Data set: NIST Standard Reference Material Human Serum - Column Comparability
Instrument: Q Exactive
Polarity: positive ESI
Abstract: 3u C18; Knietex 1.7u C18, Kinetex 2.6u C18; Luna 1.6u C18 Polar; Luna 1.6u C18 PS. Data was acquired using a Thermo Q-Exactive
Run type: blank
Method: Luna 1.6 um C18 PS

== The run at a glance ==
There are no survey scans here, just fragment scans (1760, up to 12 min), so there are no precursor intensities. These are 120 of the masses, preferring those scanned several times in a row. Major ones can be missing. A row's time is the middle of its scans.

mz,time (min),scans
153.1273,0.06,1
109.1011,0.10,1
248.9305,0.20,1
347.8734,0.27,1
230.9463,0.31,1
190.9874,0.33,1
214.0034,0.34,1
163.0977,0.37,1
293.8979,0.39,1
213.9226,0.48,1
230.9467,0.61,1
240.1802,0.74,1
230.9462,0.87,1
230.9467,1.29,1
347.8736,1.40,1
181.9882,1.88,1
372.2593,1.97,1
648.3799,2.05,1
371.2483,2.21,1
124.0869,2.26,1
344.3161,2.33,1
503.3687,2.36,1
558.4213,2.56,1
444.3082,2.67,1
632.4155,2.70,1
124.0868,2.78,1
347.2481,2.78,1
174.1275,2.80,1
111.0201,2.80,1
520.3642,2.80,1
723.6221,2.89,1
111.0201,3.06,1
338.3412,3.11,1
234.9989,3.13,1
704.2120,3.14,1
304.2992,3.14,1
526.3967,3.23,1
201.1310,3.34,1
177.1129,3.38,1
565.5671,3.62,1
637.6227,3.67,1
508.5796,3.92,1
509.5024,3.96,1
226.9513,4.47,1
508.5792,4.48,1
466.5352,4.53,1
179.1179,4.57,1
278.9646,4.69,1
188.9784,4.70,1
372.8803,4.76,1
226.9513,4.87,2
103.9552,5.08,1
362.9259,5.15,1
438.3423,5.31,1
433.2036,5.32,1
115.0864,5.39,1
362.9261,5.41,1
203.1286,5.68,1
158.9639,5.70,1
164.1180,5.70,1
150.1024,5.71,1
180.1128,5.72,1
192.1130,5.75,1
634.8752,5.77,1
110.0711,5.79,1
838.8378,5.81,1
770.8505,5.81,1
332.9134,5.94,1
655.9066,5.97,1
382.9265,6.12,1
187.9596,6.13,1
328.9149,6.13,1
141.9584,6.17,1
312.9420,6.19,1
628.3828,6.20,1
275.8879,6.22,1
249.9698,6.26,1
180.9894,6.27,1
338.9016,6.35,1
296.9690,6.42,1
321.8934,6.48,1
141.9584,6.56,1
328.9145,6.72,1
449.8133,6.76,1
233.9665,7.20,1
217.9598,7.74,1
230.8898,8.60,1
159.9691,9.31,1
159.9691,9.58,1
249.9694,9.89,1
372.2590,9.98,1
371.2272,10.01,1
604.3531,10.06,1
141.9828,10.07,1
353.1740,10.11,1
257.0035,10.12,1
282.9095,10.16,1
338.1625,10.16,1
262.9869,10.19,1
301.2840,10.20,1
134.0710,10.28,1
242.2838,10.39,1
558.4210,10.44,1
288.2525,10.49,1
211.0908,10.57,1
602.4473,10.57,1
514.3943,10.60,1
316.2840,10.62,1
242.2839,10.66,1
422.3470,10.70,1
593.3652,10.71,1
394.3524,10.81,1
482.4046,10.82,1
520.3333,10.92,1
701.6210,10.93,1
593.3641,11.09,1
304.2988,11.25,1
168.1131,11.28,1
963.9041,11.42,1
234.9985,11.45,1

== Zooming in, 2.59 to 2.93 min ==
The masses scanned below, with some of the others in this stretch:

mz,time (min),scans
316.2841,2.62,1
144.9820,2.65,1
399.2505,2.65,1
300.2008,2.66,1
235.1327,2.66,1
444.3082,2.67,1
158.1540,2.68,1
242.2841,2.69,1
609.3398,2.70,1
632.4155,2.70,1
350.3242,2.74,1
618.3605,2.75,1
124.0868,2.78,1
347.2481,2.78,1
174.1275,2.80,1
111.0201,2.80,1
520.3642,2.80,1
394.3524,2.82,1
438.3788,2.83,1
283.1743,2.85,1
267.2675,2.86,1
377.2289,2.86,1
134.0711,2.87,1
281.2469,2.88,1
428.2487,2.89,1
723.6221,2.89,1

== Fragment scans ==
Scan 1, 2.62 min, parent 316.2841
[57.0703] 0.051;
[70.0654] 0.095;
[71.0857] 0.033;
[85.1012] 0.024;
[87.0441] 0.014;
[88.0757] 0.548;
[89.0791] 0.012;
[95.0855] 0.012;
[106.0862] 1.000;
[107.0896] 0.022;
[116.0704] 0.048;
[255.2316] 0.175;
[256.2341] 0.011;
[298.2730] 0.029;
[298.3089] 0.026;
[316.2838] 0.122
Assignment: Ion C18H38NO3+, likely [M+H]+ of C18H37NO3; structure open. Class: Fatty Acyls.
Fragment ions: 57.0703: C4H9+; 70.0654: C4H8N+; 88.0757: C4H10NO+; 106.0862: C4H12NO2+; 116.0704: C5H10NO2+; 255.2316: C16H31O2+ (loss of C2H7NO); 316.2838: C18H38NO3+ (precursor)

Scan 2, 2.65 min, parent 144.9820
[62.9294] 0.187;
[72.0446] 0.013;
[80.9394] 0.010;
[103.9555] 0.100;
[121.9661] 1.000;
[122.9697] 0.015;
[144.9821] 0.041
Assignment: Reads as inorganic or metal-containing ion.

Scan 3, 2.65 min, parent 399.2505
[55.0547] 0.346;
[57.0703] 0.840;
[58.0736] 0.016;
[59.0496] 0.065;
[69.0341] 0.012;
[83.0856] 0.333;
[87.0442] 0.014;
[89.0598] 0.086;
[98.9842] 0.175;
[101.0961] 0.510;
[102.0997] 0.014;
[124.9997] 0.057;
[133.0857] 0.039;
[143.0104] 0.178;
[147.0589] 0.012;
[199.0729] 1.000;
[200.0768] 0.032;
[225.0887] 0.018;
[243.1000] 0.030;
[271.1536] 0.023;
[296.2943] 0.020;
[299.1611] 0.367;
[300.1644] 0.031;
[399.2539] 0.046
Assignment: [M+H]+ of C18H39O7P; best candidate, uncertain: Tri(butoxyethyl)phosphate, CCCCOCCOP(=O)(OCCOCCCC)OCCOCCCC. Class: Organic phosphoric acids and derivatives.
Ranked candidates for C18H39O7P [M+H]+: Tri(butoxyethyl)phosphate, CCCCOCCOP(=O)(OCCOCCCC)OCCOCCCC (0.51); something else (0.49)
Fragment ions: 55.0547: C4H7+; 57.0703: C4H9+; 59.0496: C3H7O+; 83.0856: C6H11+; 89.0598: C4H9O2+; 98.9842: H4O4P+; 101.0961: C6H13O+; 124.9997: C2H6O4P+; 143.0104: C2H8O5P+; 199.0729: C6H16O5P+; 299.1611: C12H28O6P+ (loss of C6H12O); 399.2539: C18H40O7P+ (precursor)

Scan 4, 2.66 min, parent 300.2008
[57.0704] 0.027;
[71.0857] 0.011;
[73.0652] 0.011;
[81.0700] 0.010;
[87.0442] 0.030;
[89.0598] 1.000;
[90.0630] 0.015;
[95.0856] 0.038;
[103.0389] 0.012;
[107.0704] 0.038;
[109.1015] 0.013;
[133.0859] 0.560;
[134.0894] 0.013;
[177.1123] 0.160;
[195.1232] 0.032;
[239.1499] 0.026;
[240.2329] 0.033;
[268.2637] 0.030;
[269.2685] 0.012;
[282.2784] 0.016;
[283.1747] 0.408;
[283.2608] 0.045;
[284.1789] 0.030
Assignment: [M+NH4]+ of C12H26O7; best candidate, uncertain: Hexaethylene glycol, OCCOCCOCCOCCOCCOCCO.
Ranked candidates for C12H26O7 [M+NH4]+: Hexaethylene glycol, OCCOCCOCCOCCOCCOCCO (0.53); something else (0.47)
Fragment ions: 89.0598: C4H9O2+; 133.0859: C6H13O3+; 283.1747: C12H27O7+ (loss of NH3)

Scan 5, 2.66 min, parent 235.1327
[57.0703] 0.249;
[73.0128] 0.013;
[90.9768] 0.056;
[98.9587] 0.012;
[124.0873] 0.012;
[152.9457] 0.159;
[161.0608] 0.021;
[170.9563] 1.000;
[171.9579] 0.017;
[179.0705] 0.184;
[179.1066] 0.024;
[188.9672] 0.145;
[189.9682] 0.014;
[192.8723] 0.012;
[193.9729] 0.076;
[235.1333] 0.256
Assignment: Best ion formula, uncertain: C14H19O3+. This spectrum alone may not be enough to confirm it. Some main peaks are unassigned, so the spectrum may be mixed.

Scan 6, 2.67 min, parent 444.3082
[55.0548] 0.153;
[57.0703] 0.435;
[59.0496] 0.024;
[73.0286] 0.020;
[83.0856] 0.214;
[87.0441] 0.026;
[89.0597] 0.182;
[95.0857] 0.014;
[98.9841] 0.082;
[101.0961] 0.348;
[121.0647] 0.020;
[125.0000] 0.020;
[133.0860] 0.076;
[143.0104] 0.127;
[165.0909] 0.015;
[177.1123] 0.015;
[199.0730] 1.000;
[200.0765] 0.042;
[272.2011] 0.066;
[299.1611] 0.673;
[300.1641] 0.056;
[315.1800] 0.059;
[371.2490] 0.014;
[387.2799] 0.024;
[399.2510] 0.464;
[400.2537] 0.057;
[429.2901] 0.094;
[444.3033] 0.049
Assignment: Ion C20H47NO7P+, likely [M+NH4]+ of C20H43O7P; structure open.
Ranked candidates for C20H43O7P [M+NH4]+: CCCCCCOCCOP(=O)(OCCOCCCC)OCCOCCCC (in silico) (0.10); something else (0.90)
Fragment ions: 55.0548: C4H7+; 57.0703: C4H9+; 83.0856: C6H11+; 89.0597: C4H9O2+; 98.9841: H4O4P+; 101.0961: C6H13O+; 133.0860: C6H13O3+; 143.0104: C2H8O5P+; 199.0730: C6H16O5P+; 299.1611: C12H28O6P+ (loss of C8H19NO); 399.2510: C18H40O7P+ (loss of C2H7N); 444.3033: C20H47NO7P+ (precursor)

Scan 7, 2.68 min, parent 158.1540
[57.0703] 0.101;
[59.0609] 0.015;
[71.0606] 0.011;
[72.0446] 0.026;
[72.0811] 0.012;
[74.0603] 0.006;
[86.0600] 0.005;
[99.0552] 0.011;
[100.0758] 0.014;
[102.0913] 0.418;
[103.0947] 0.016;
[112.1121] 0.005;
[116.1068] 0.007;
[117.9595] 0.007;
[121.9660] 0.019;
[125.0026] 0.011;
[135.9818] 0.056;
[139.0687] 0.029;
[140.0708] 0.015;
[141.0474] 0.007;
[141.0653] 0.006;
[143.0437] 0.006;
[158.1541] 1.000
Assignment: Ion C9H20NO+, likely [M+H]+ of C9H19NO; structure open. This scan alone may not settle the call.
Ranked candidates for C9H19NO [M+H]+: N,N-dibutylformamide, CCCCN(C=O)CCCC (0.24); N-tert-butyl-2,2-dimethylpropanamide, CC(C)(C)NC(=O)C(C)(C)C (0.05); something else (0.71)
Fragment ions: 57.0703: C4H9+ (loss of C5H11NO); 72.0446: C3H6NO+ (loss of C6H14); 102.0913: C5H12NO+ (loss of C4H8); 158.1541: C9H20NO+ (precursor)

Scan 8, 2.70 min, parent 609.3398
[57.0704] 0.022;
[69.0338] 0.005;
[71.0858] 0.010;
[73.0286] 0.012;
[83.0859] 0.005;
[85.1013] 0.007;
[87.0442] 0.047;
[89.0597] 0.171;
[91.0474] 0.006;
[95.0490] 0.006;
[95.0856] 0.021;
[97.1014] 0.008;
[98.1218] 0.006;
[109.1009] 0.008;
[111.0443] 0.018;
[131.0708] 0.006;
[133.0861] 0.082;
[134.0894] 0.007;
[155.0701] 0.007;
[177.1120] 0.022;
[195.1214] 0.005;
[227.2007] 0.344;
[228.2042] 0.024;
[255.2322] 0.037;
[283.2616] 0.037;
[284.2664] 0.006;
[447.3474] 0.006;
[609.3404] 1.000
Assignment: Likely Cc1cc(CCC(=O)OCCOCCOCCOC(=O)CCc2cc(C)c(O)c(C(C)(C)C)c2)cc(C(C)(C)C)c1O (C34H50O8, [M+Na]+). Class: Benzene and substituted derivatives. This ion alone may not settle the call.
Fragment ions: 57.0704: C4H9+ (piece *C(C)(C)C); 87.0442: C4H7O2+; 95.0856: C7H11+; 111.0443: C6H7O2+; 227.2007: C14H27O2+; 255.2322: C16H31O2+; 609.3404: C34H50NaO8+ (precursor)

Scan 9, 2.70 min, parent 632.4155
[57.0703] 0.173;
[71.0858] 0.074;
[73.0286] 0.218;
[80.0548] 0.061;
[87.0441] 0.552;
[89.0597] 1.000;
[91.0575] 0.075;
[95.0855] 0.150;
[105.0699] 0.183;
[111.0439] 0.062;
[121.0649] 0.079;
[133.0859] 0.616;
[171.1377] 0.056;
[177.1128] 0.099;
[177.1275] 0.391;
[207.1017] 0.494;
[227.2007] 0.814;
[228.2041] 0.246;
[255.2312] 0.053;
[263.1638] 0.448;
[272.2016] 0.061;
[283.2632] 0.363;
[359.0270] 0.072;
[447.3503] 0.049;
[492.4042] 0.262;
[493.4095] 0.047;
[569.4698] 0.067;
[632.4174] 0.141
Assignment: Best ion formula, uncertain: C36H58NO8+. This scan alone may not settle the call.
Fragment ions: 57.0703: C4H9+; 71.0858: C5H11+; 73.0286: C3H5O2+; 87.0441: C4H7O2+; 95.0855: C7H11+; 105.0699: C8H9+; 111.0439: C6H7O2+; 121.0649: C8H9O+; 171.1377: C10H19O2+; 177.1275: C12H17O+; 207.1017: C12H15O3+; 227.2007: C14H27O2+; 255.2312: C16H31O2+; 263.1638: C16H23O3+; 272.2016: C18H26NO+; 283.2632: C18H35O2+; 492.4042: C30H54NO4+ (loss of C6H4O4); 632.4174: C36H58NO8+ (precursor)

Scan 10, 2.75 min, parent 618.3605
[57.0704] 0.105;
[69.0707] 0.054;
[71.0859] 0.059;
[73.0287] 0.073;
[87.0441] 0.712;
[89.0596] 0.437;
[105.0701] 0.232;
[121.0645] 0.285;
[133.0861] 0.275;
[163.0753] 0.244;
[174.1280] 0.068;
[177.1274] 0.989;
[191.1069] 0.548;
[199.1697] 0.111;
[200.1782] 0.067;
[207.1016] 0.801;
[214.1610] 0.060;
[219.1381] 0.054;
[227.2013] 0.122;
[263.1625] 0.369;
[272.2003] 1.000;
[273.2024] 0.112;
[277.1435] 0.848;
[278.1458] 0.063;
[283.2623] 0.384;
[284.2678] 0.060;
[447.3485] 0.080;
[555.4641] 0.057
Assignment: Best ion formula, uncertain: C34H52NO9+. This scan alone may not settle the call.
Fragment ions: 57.0704: C4H9+; 69.0707: C5H9+; 71.0859: C5H11+; 73.0287: C3H5O2+; 87.0441: C4H7O2+; 105.0701: C8H9+; 121.0645: C8H9O+; 163.0753: C10H11O2+; 174.1280: C12H16N+; 177.1274: C12H17O+; 191.1069: C12H15O2+; 199.1697: C12H23O2+; 207.1016: C12H15O3+; 219.1381: C14H19O2+; 227.2013: C14H27O2+; 272.2003: C18H26NO+; 277.1435: C16H21O4+; 283.2623: C18H35O2+; 447.3485: C28H47O4+ (loss of C6H5NO5)

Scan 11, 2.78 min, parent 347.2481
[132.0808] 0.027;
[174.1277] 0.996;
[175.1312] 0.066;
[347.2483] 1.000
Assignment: Composition C24H31N2+; not identified further.
Fragment ions: 174.1277: C12H16N+ (loss of C12H15N); 347.2483: C24H31N2+ (precursor)

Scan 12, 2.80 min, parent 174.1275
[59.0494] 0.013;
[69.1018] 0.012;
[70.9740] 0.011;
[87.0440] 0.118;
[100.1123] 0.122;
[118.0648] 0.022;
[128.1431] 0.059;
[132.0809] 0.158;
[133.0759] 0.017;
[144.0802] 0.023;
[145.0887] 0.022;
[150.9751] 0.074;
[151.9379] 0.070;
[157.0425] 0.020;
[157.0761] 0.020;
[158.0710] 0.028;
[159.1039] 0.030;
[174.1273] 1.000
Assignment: Ion C12H16N+, likely [M+H]+ of C12H15N; structure open.

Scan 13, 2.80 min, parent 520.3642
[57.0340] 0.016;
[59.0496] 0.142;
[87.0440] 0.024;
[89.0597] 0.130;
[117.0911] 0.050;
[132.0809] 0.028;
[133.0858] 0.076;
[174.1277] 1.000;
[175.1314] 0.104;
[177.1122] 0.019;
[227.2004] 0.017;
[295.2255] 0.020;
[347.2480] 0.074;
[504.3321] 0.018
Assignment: No formula scored well. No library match.

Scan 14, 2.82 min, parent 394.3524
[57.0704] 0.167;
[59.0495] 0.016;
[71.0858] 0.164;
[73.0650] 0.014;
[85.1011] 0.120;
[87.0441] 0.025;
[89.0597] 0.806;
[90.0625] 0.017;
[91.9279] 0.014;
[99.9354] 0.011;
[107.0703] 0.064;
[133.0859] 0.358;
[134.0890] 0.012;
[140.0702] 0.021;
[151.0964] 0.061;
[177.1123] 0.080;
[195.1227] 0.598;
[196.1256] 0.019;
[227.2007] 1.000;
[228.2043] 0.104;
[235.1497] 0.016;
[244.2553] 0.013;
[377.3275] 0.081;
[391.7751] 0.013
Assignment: Composition C21H48NO5+; not identified further. Class: Organooxygen compounds.
Fragment ions: 57.0704: C4H9+; 71.0858: C5H11+; 85.1011: C6H13+; 107.0703: C4H11O3+; 151.0964: C6H15O4+; 195.1227: C8H19O5+ (loss of C13H29N); 377.3275: C21H45O5+ (loss of NH3)

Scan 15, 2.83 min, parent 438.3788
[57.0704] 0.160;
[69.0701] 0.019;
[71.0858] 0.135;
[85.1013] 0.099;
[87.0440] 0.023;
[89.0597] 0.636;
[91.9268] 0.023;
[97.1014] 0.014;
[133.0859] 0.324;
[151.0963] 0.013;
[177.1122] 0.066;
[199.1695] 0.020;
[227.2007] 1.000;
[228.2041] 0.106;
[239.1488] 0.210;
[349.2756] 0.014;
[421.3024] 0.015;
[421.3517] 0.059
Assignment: Ion C23H52NO6+, likely [M+NH4]+ of C23H48O6; structure open. Class: Organooxygen compounds.
Fragment ions: 57.0704: C4H9+; 71.0858: C5H11+; 85.1013: C6H13+; 227.2007: C14H27O2+; 239.1488: C10H23O6+ (loss of C13H29N); 421.3517: C23H49O6+ (loss of NH3)

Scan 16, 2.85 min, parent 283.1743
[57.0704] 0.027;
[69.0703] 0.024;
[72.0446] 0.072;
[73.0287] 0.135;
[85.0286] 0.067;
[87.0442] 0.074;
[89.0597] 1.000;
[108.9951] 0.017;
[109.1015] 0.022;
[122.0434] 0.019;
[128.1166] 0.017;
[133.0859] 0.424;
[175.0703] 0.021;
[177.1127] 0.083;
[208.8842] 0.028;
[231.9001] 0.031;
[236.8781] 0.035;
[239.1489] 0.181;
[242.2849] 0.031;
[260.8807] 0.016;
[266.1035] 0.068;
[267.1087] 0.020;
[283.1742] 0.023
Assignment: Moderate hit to Hexaethylene glycol, OCCOCCOCCOCCOCCOCCO; C12H26O7 as [M+H]+. The formula is firmer than the structure.
Fragment ions: 87.0442: C4H7O2+; 89.0597: C4H9O2+ (loss of C8H18O5); 133.0859: C6H13O3+ (loss of C6H14O4); 177.1127: C8H17O4+ (loss of C4H10O3); 239.1489: C10H23O6+ (loss of C2H4O); 283.1742: C12H27O7+ (precursor)

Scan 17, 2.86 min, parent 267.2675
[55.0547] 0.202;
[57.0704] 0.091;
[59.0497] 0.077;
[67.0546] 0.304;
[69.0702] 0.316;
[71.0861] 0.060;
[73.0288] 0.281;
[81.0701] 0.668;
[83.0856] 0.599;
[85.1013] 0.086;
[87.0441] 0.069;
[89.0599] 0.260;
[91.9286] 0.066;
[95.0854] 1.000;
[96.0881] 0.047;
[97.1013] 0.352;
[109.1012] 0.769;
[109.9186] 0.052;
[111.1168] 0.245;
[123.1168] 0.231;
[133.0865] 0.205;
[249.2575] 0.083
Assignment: A weak lead: FOH 18:2, C18H34O, [M+H]+.
Fragment ions: 55.0547: C4H7+; 57.0704: C4H9+; 59.0497: C3H7O+; 67.0546: C5H7+; 69.0702: C5H9+ (loss of C13H26O); 71.0861: C5H11+ (loss of C13H24O); 81.0701: C6H9+ (loss of C12H26O); 83.0856: C6H11+ (loss of C12H24O); 85.1013: C6H13+ (loss of C12H22O); 95.0854: C7H11+ (loss of C11H24O); 97.1013: C7H13+ (loss of C11H22O); 109.1012: C8H13+ (loss of C10H22O); 111.1168: C8H15+ (loss of C10H20O); 123.1168: C9H15+ (loss of C9H20O); 249.2575: C18H33+ (loss of H2O)

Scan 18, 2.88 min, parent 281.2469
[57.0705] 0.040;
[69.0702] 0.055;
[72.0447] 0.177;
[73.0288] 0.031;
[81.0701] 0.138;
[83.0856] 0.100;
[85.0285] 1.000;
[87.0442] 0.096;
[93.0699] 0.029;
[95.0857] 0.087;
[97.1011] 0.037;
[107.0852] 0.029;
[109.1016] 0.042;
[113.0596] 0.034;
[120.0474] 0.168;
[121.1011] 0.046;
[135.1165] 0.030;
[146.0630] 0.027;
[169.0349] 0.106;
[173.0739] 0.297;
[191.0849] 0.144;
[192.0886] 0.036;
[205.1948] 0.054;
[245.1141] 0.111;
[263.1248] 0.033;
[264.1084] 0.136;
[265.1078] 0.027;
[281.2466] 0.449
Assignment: Best ion formula, uncertain: C18H33O2+.

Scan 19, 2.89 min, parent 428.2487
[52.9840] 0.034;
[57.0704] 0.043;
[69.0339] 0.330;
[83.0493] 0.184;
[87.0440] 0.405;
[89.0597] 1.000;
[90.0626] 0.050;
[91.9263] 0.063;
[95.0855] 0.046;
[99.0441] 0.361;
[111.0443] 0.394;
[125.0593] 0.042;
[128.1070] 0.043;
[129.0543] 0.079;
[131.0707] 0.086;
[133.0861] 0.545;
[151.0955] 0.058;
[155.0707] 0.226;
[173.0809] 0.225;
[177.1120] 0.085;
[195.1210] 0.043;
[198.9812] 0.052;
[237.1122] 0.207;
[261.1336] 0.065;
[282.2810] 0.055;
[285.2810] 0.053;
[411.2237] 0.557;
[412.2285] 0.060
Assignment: Ion C18H38NO10+, likely [M+NH4]+ of C18H34O10; structure open.
Fragment ions: 57.0704: C4H9+; 69.0339: C4H5O+; 83.0493: C5H7O+; 87.0440: C4H7O2+; 89.0597: C4H9O2+; 95.0855: C7H11+; 99.0441: C5H7O2+; 111.0443: C6H7O2+; 125.0593: C7H9O2+; 129.0543: C6H9O3+; 131.0707: C6H11O3+; 133.0861: C6H13O3+; 151.0955: C6H15O4+; 155.0707: C8H11O3+; 173.0809: C8H13O4+; 177.1120: C8H17O4+; 411.2237: C18H35O10+ (loss of NH3)

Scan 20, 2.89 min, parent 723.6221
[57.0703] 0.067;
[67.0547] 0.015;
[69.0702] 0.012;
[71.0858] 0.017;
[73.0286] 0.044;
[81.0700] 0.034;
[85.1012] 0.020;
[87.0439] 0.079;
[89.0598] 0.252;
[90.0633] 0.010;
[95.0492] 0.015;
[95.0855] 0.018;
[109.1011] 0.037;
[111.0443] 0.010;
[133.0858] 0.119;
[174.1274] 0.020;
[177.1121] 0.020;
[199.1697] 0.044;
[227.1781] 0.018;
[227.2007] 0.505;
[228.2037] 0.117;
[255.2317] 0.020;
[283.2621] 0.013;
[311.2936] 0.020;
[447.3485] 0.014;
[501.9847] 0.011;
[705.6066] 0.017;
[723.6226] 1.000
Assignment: No formula scored well. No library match.

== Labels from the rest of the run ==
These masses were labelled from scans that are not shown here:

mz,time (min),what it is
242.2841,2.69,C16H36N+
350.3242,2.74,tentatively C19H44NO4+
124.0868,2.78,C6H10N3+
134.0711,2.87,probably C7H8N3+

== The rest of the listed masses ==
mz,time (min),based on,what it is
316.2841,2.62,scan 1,probably C18H37NO3 [M+H]+
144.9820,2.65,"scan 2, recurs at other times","probably an inorganic or metal-containing ion (perhaps background, or a peak's tail)"
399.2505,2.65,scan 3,"tentatively Tri(butoxyethyl)phosphate, C18H39O7P [M+H]+, usually a lab contaminant"
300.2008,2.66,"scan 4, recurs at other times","tentatively Hexaethylene glycol, C12H26O7 [M+NH4]+, usually a lab contaminant (perhaps background, or a peak's tail)"
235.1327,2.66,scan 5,tentatively C14H19O3+ (the spectrum may be mixed)
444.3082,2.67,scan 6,probably C20H43O7P [M+NH4]+
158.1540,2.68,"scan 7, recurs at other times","probably C9H19NO [M+H]+ (perhaps background, or a peak's tail)"
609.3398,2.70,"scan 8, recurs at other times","likely Cc1cc(CCC(=O)OCCOCCOCCOC(=O)CCc2cc(C)c(O)c(C(C)(C)C)c2)cc(C(C)(C)C)c1O, C34H50O8 [M+Na]+, usually a lab contaminant (perhaps background, or a peak's tail)"
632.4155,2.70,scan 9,tentatively C36H58NO8+
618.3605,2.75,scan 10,tentatively C34H52NO9+
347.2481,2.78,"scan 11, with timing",probably [2M+H]+ of the molecule that gives 174.1275 (C12H15N)
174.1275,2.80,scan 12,probably C12H15N [M+H]+
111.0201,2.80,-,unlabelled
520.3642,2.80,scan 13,unlabelled
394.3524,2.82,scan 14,C21H48NO5+
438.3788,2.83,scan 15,probably C23H48O6 [M+NH4]+
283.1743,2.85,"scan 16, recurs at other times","tentatively Hexaethylene glycol or an isomer, C12H26O7 [M+H]+, usually a lab contaminant (perhaps background, or a peak's tail)"
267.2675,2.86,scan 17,"tentatively FOH 18:2, C18H34O [M+H]+"
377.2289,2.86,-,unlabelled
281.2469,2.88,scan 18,tentatively C18H33O2+
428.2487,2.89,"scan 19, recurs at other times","probably C18H34O10 [M+NH4]+ (perhaps background, or a peak's tail)"
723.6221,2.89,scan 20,unlabelled

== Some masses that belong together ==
- At 2.80 min, 2 masses probably come from one molecule, C12H15N: 174.1275 [M+H]+ and 347.2481 [2M+H]+.